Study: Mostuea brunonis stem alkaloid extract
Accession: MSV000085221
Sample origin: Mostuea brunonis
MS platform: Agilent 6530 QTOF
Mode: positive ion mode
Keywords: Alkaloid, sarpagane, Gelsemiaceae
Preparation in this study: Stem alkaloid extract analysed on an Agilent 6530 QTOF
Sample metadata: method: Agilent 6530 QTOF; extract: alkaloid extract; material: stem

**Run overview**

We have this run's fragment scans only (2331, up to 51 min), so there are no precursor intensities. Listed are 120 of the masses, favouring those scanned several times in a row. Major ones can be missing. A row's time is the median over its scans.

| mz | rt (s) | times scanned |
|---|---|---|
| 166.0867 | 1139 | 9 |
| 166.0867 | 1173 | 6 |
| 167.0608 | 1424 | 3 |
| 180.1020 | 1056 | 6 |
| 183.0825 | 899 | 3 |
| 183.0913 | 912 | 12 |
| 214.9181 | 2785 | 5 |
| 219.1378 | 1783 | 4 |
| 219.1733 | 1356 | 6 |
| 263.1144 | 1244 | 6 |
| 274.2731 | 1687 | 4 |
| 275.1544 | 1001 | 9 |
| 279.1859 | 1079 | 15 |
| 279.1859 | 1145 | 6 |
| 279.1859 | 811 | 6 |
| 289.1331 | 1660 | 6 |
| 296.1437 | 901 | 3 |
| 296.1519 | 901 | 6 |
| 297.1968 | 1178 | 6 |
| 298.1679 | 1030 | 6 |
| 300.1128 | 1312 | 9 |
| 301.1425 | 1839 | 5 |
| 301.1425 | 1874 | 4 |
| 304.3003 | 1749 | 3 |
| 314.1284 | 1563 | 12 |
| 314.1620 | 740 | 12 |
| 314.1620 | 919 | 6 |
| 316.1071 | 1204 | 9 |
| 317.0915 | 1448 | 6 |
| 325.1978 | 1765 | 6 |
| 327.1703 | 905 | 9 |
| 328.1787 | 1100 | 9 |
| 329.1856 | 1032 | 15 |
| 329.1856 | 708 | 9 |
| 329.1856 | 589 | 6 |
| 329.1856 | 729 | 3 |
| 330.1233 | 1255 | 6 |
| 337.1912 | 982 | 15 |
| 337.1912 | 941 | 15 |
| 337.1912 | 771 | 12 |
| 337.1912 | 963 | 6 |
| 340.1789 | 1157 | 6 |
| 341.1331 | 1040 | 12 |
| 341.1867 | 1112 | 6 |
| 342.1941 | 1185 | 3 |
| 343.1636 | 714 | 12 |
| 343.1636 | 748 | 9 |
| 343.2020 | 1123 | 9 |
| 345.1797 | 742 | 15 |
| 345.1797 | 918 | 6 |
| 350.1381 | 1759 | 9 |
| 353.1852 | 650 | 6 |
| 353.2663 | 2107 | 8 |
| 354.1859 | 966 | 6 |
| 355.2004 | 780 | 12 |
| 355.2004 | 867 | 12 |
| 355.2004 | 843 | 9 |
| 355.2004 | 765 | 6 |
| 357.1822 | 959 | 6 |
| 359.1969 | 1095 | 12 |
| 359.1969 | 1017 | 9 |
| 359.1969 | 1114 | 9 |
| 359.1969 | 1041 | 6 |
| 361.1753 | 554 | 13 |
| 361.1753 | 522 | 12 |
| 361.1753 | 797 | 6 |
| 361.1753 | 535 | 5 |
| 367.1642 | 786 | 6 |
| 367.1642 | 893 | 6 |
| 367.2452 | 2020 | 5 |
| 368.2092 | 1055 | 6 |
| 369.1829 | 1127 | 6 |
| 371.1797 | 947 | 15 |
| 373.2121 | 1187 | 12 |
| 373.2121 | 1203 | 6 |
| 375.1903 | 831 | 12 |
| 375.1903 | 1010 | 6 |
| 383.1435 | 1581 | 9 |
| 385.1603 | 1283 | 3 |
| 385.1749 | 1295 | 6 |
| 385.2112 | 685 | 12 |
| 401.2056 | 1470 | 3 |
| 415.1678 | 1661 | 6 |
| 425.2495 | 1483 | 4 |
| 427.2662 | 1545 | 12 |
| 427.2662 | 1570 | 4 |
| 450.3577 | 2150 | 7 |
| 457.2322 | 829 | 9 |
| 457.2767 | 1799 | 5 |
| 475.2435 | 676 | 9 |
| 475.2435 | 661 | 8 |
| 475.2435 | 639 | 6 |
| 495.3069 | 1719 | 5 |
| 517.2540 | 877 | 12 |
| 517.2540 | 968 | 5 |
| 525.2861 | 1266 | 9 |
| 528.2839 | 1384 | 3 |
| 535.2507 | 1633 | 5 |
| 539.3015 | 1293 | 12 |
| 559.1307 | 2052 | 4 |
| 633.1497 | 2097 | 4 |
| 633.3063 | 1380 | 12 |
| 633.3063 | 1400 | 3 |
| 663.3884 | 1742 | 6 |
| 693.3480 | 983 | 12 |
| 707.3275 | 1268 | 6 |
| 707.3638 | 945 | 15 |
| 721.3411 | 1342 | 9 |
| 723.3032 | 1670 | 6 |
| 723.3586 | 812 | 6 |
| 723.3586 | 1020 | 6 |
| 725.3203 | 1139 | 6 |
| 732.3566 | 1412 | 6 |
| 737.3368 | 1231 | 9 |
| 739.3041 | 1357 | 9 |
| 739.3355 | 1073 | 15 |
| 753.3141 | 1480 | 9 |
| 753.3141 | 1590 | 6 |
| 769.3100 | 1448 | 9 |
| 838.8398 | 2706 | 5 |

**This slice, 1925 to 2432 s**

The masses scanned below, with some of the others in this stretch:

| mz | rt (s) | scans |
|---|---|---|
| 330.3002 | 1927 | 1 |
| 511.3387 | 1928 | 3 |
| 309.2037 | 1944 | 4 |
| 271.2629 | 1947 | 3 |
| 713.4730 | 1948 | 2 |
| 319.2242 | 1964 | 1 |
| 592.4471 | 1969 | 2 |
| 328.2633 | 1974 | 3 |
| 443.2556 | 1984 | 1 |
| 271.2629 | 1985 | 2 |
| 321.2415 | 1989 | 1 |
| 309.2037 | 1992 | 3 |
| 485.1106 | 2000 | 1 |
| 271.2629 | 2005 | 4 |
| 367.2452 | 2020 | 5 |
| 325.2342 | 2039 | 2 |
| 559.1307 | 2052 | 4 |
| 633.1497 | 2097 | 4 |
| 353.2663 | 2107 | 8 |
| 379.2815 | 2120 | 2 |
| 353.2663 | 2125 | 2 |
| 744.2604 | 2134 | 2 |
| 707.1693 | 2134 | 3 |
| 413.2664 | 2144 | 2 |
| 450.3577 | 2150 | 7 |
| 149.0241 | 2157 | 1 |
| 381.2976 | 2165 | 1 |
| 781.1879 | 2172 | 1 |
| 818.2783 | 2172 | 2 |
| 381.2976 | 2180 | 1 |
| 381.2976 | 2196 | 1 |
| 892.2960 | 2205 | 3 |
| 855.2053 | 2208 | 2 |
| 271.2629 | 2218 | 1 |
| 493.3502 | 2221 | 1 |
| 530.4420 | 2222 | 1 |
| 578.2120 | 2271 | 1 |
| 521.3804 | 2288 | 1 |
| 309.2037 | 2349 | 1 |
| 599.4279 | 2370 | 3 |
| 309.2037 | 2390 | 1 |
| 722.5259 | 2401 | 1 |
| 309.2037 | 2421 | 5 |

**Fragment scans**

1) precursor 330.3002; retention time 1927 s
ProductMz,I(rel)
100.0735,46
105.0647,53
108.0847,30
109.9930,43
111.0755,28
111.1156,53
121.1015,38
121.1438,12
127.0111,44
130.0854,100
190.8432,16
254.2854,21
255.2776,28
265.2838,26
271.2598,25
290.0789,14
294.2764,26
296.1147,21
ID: Fragment formulas: 130.0854 C6H12NO2+, 111.1156 C8H15+. Composition C19H40NO3+; not identified further. Much of the strong signal is not assigned to this ion.

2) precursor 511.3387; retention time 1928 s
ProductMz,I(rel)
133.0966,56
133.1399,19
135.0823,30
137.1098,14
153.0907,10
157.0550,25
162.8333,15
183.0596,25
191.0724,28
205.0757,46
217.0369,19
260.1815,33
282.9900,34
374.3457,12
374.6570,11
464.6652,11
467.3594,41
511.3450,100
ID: Fragments with one fitting formula: 153.0907 C9H13O2+, 133.0966 C5H13N2O2+.

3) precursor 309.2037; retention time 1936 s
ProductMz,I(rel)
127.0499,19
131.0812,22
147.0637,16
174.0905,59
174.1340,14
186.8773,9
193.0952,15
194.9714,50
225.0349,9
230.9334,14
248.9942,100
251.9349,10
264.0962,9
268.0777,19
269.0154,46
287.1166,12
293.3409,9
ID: Fragments with one fitting formula: 174.1340 C6H16N5O+, 131.0812 C5H11N2O2+.

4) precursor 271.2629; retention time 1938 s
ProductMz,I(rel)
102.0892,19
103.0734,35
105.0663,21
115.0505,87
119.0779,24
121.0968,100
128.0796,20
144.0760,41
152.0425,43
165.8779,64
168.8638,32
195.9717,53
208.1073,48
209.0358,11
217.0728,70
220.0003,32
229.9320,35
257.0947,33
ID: Unassigned.

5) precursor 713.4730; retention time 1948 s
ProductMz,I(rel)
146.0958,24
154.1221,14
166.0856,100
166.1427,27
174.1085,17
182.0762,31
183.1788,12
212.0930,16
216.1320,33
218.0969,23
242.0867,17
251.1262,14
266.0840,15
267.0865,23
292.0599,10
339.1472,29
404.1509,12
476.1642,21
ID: Fragments with one fitting formula: 154.1221 C9H16NO+, 146.0958 C10H12N+.

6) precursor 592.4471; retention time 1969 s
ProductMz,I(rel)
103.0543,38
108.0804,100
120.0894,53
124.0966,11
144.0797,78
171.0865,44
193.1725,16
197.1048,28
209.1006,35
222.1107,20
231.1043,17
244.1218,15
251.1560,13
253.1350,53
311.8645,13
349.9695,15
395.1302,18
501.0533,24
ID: Fragments with one fitting formula: 171.0865 C6H11N4O2+, 144.0797 C10H10N+, 108.0804 C7H10N+, 103.0543 C8H7+.

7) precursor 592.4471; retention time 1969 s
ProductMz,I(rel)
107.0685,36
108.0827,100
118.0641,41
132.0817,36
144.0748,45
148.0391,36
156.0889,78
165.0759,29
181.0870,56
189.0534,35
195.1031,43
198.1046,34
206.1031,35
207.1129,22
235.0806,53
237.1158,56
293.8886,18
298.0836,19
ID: Fragments with one fitting formula: 118.0641 C8H8N+.

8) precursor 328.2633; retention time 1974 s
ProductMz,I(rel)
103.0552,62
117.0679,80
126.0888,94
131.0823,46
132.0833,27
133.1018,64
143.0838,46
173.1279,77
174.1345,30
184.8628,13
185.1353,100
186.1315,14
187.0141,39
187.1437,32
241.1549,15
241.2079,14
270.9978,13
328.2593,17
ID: Tentative composition C22H34NO+. Much of the strong signal is not assigned to this ion.

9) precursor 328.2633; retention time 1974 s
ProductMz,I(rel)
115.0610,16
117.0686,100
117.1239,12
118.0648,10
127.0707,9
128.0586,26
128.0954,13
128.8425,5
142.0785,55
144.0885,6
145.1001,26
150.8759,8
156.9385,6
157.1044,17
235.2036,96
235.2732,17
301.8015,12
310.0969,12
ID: Assigned ions: 145.1001 C11H13+, 118.0648 C8H8N+, 117.0686 C9H9+. Tentative composition C22H34NO+.

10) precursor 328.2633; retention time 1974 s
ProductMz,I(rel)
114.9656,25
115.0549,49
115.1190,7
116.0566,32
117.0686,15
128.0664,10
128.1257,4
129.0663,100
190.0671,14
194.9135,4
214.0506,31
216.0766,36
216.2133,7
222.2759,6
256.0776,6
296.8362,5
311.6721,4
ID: Tentative composition C22H34NO+. A better scan would help confirm this. Much of the strong signal is not assigned to this ion.

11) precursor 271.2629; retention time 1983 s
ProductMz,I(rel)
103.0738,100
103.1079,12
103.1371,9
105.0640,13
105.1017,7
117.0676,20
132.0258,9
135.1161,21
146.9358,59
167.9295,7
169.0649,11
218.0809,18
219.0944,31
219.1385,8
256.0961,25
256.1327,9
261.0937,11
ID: No annotation.

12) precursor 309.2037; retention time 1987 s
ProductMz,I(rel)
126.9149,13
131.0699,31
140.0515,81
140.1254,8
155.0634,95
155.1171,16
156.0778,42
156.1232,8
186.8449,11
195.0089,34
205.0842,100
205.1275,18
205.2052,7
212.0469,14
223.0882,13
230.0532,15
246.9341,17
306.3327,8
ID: Fragments with one fitting formula: 156.1232 C6H14N5+, 131.0699 C6H11O3+.

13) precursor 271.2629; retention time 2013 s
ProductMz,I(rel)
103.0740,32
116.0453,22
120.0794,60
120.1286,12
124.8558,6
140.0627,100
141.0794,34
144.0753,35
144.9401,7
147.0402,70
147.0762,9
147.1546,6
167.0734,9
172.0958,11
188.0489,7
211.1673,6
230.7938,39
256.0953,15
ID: No confident match or formula.

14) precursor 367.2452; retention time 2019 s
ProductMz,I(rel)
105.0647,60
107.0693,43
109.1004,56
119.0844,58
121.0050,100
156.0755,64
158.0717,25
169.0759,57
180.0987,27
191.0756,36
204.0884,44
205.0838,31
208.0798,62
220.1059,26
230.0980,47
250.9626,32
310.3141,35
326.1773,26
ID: Fragments with one fitting formula: 109.1004 C8H13+, 107.0693 C4H11O3+.

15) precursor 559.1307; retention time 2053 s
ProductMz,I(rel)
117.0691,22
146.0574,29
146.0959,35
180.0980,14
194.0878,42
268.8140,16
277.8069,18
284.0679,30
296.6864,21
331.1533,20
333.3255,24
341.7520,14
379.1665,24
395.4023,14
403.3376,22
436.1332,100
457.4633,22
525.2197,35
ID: Fragments with one fitting formula: 146.0959 C10H12N+, 117.0691 C9H9+.

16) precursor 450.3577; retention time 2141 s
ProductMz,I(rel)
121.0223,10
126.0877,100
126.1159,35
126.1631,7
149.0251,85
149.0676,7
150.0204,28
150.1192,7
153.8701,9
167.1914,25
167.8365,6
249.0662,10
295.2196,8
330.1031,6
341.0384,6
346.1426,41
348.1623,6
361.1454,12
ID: Tentative composition C27H48NO4+. Much of the strong signal is not assigned to this ion.

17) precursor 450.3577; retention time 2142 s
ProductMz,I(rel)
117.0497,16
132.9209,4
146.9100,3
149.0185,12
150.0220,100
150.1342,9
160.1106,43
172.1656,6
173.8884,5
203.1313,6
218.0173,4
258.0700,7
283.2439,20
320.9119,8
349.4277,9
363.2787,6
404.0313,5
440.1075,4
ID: Tentative composition C27H48NO4+. A better scan would help confirm this. Much of the strong signal is not assigned to this ion.

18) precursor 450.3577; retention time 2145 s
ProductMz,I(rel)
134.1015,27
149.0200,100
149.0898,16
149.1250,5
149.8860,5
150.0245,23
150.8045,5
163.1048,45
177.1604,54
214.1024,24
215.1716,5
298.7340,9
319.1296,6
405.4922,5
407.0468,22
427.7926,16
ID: Tentative composition C27H48NO4+. A better scan would help confirm this. Much of the strong signal is not assigned to this ion.

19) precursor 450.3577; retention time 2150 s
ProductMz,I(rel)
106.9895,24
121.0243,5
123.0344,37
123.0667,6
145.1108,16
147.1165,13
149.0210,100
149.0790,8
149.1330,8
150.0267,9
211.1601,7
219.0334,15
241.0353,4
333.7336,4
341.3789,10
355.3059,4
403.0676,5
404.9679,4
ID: Tentative composition C27H48NO4+. Much of the strong signal is not assigned to this ion.

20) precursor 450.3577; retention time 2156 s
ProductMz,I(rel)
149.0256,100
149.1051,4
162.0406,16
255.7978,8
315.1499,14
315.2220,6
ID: Tentative composition C27H48NO4+.

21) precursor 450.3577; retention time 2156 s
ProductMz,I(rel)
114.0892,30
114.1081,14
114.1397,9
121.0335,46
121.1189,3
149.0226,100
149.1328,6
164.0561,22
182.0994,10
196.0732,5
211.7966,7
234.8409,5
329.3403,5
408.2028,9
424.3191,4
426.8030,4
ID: Assigned product ions: 329.3403 C21H45O2+, 149.1328 C11H17+, 149.0226 C8H5O3+. Tentative composition C27H48NO4+.

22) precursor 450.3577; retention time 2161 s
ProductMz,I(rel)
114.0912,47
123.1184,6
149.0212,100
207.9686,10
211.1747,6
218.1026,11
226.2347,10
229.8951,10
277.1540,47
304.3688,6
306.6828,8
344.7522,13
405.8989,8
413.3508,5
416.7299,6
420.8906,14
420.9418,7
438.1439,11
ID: Tentative composition C27H48NO4+. Much of the strong signal is not assigned to this ion.

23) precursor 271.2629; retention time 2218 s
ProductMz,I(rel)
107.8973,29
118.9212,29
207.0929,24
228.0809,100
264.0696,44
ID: Tentative composition C17H35O2+. Much of the strong signal is not assigned to this ion.

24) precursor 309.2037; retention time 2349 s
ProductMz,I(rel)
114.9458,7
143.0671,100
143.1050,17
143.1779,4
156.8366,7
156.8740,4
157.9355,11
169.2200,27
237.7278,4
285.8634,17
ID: Ion C16H30NaO4+, likely [M+Na]+ of C16H30O4; structure open.

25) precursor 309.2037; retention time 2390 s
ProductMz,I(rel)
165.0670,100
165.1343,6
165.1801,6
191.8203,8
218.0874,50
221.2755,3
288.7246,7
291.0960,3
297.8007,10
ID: Tentative composition C16H30NaO4+.

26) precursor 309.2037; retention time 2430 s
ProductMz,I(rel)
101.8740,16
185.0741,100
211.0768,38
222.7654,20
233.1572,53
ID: Tentative composition C16H30NaO4+. Much of the strong signal is not assigned to this ion.

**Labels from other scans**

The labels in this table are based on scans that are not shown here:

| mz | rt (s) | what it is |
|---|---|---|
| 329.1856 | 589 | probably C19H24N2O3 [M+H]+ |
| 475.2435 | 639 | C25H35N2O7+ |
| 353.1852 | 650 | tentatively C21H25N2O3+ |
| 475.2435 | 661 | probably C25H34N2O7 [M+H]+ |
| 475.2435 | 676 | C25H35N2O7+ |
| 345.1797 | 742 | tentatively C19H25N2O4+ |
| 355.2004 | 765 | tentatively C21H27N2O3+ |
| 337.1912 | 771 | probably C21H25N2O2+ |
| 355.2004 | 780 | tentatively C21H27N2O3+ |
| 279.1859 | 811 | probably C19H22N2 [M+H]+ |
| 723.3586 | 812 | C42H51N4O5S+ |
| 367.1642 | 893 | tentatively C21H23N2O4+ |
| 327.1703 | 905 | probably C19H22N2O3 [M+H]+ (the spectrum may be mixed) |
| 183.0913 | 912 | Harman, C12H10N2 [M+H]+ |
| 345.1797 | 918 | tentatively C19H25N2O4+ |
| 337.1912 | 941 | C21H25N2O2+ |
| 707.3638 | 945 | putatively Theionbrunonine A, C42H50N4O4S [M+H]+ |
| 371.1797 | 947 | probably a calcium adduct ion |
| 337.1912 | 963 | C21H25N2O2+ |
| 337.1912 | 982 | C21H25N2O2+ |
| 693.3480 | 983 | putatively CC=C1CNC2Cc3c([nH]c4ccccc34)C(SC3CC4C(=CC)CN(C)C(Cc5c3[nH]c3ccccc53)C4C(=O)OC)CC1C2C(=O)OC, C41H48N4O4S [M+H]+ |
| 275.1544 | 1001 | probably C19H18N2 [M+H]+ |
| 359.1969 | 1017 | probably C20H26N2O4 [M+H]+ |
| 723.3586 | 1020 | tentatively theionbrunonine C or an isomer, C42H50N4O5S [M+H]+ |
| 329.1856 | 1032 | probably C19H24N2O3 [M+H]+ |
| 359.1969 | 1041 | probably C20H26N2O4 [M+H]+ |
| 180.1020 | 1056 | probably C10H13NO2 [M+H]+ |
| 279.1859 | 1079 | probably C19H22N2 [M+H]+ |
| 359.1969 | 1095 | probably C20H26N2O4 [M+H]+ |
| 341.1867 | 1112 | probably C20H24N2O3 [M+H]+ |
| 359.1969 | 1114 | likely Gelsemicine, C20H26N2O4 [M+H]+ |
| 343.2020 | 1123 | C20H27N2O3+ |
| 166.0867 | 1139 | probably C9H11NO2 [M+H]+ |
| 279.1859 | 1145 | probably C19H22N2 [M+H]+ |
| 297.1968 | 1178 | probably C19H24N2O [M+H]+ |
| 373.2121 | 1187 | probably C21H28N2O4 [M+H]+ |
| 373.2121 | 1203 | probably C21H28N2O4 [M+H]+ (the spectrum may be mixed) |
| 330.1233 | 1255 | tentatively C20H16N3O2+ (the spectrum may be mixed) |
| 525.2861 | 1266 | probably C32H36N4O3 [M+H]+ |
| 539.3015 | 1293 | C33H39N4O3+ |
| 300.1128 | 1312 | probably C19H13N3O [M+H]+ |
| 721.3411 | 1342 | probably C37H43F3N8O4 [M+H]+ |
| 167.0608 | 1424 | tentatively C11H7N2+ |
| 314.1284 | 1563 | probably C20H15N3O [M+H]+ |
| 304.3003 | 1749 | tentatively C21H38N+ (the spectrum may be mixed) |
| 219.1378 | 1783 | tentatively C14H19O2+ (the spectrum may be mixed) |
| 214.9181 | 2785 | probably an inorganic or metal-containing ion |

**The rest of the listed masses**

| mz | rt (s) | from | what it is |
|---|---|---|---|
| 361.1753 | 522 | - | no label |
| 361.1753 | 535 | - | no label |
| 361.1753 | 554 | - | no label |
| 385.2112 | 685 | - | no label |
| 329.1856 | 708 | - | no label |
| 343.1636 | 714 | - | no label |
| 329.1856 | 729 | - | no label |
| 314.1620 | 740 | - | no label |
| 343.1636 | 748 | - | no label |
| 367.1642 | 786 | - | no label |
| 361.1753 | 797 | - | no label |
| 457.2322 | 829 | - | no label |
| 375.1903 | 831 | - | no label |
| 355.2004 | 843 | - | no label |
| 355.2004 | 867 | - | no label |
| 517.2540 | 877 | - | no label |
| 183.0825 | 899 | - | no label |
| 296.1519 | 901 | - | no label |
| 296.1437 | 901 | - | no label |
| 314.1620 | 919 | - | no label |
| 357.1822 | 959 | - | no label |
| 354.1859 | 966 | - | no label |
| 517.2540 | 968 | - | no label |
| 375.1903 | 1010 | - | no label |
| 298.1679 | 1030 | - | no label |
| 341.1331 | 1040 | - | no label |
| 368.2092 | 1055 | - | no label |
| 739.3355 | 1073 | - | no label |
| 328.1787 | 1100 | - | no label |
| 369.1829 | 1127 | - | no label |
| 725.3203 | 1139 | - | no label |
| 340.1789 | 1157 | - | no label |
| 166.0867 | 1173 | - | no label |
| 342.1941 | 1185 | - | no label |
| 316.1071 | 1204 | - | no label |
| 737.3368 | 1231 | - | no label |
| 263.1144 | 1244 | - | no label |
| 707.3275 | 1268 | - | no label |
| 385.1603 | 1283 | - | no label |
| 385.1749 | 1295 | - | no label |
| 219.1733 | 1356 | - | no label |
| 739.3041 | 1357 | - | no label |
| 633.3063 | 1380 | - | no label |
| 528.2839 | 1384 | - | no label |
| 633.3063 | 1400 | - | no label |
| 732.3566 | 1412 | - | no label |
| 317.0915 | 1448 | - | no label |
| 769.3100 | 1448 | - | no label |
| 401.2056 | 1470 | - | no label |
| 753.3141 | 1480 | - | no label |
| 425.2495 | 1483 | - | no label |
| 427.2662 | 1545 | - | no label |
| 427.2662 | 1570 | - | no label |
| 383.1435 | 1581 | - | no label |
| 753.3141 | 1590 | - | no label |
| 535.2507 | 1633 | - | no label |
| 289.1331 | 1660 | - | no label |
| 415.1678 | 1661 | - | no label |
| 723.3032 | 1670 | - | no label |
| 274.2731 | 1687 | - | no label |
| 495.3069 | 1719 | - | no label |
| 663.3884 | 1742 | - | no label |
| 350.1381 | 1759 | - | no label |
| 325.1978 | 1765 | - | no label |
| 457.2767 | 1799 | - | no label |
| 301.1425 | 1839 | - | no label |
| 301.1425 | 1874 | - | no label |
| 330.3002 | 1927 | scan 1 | probably C19H40NO3+ (the spectrum may be mixed) |
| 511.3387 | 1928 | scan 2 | no label |
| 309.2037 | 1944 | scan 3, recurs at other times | no label (perhaps background, or a peak's tail) |
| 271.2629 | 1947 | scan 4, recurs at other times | no label (perhaps background, or a peak's tail) |
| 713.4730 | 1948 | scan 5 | no label |
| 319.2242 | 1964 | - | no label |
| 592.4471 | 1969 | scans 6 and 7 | no label |
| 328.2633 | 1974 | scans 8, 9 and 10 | tentatively C22H34NO+ (the spectrum may be mixed) |
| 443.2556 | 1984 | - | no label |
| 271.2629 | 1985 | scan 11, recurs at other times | no label (perhaps background, or a peak's tail) |
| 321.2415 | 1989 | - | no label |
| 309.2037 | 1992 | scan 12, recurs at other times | no label (perhaps background, or a peak's tail) |
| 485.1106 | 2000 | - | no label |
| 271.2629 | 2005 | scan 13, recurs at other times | no label (perhaps background, or a peak's tail) |
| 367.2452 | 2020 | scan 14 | no label |
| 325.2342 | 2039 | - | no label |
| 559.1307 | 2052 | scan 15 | no label |
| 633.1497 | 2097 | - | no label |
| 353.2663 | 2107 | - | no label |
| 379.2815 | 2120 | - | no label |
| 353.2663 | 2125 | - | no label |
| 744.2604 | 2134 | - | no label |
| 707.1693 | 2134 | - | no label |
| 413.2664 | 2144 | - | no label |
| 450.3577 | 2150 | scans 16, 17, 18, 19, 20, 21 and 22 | tentatively C27H48NO4+ (the spectrum may be mixed) |
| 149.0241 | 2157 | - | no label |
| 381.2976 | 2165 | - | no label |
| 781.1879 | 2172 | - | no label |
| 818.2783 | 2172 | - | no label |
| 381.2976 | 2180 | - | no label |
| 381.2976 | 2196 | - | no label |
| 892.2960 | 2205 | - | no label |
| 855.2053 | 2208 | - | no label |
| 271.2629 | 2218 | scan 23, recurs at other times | tentatively C17H35O2+ (the spectrum may be mixed) (perhaps background, or a peak's tail) |
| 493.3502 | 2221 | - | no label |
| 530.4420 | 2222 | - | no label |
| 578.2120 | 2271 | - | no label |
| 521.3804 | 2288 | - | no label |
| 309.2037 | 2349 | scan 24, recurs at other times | probably C16H30O4 [M+Na]+ (perhaps background, or a peak's tail) |
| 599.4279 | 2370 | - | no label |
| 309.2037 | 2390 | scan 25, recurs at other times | tentatively C16H30NaO4+ (perhaps background, or a peak's tail) |
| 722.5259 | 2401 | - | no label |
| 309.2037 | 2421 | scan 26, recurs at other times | tentatively C16H30NaO4+ (the spectrum may be mixed) (perhaps background, or a peak's tail) |
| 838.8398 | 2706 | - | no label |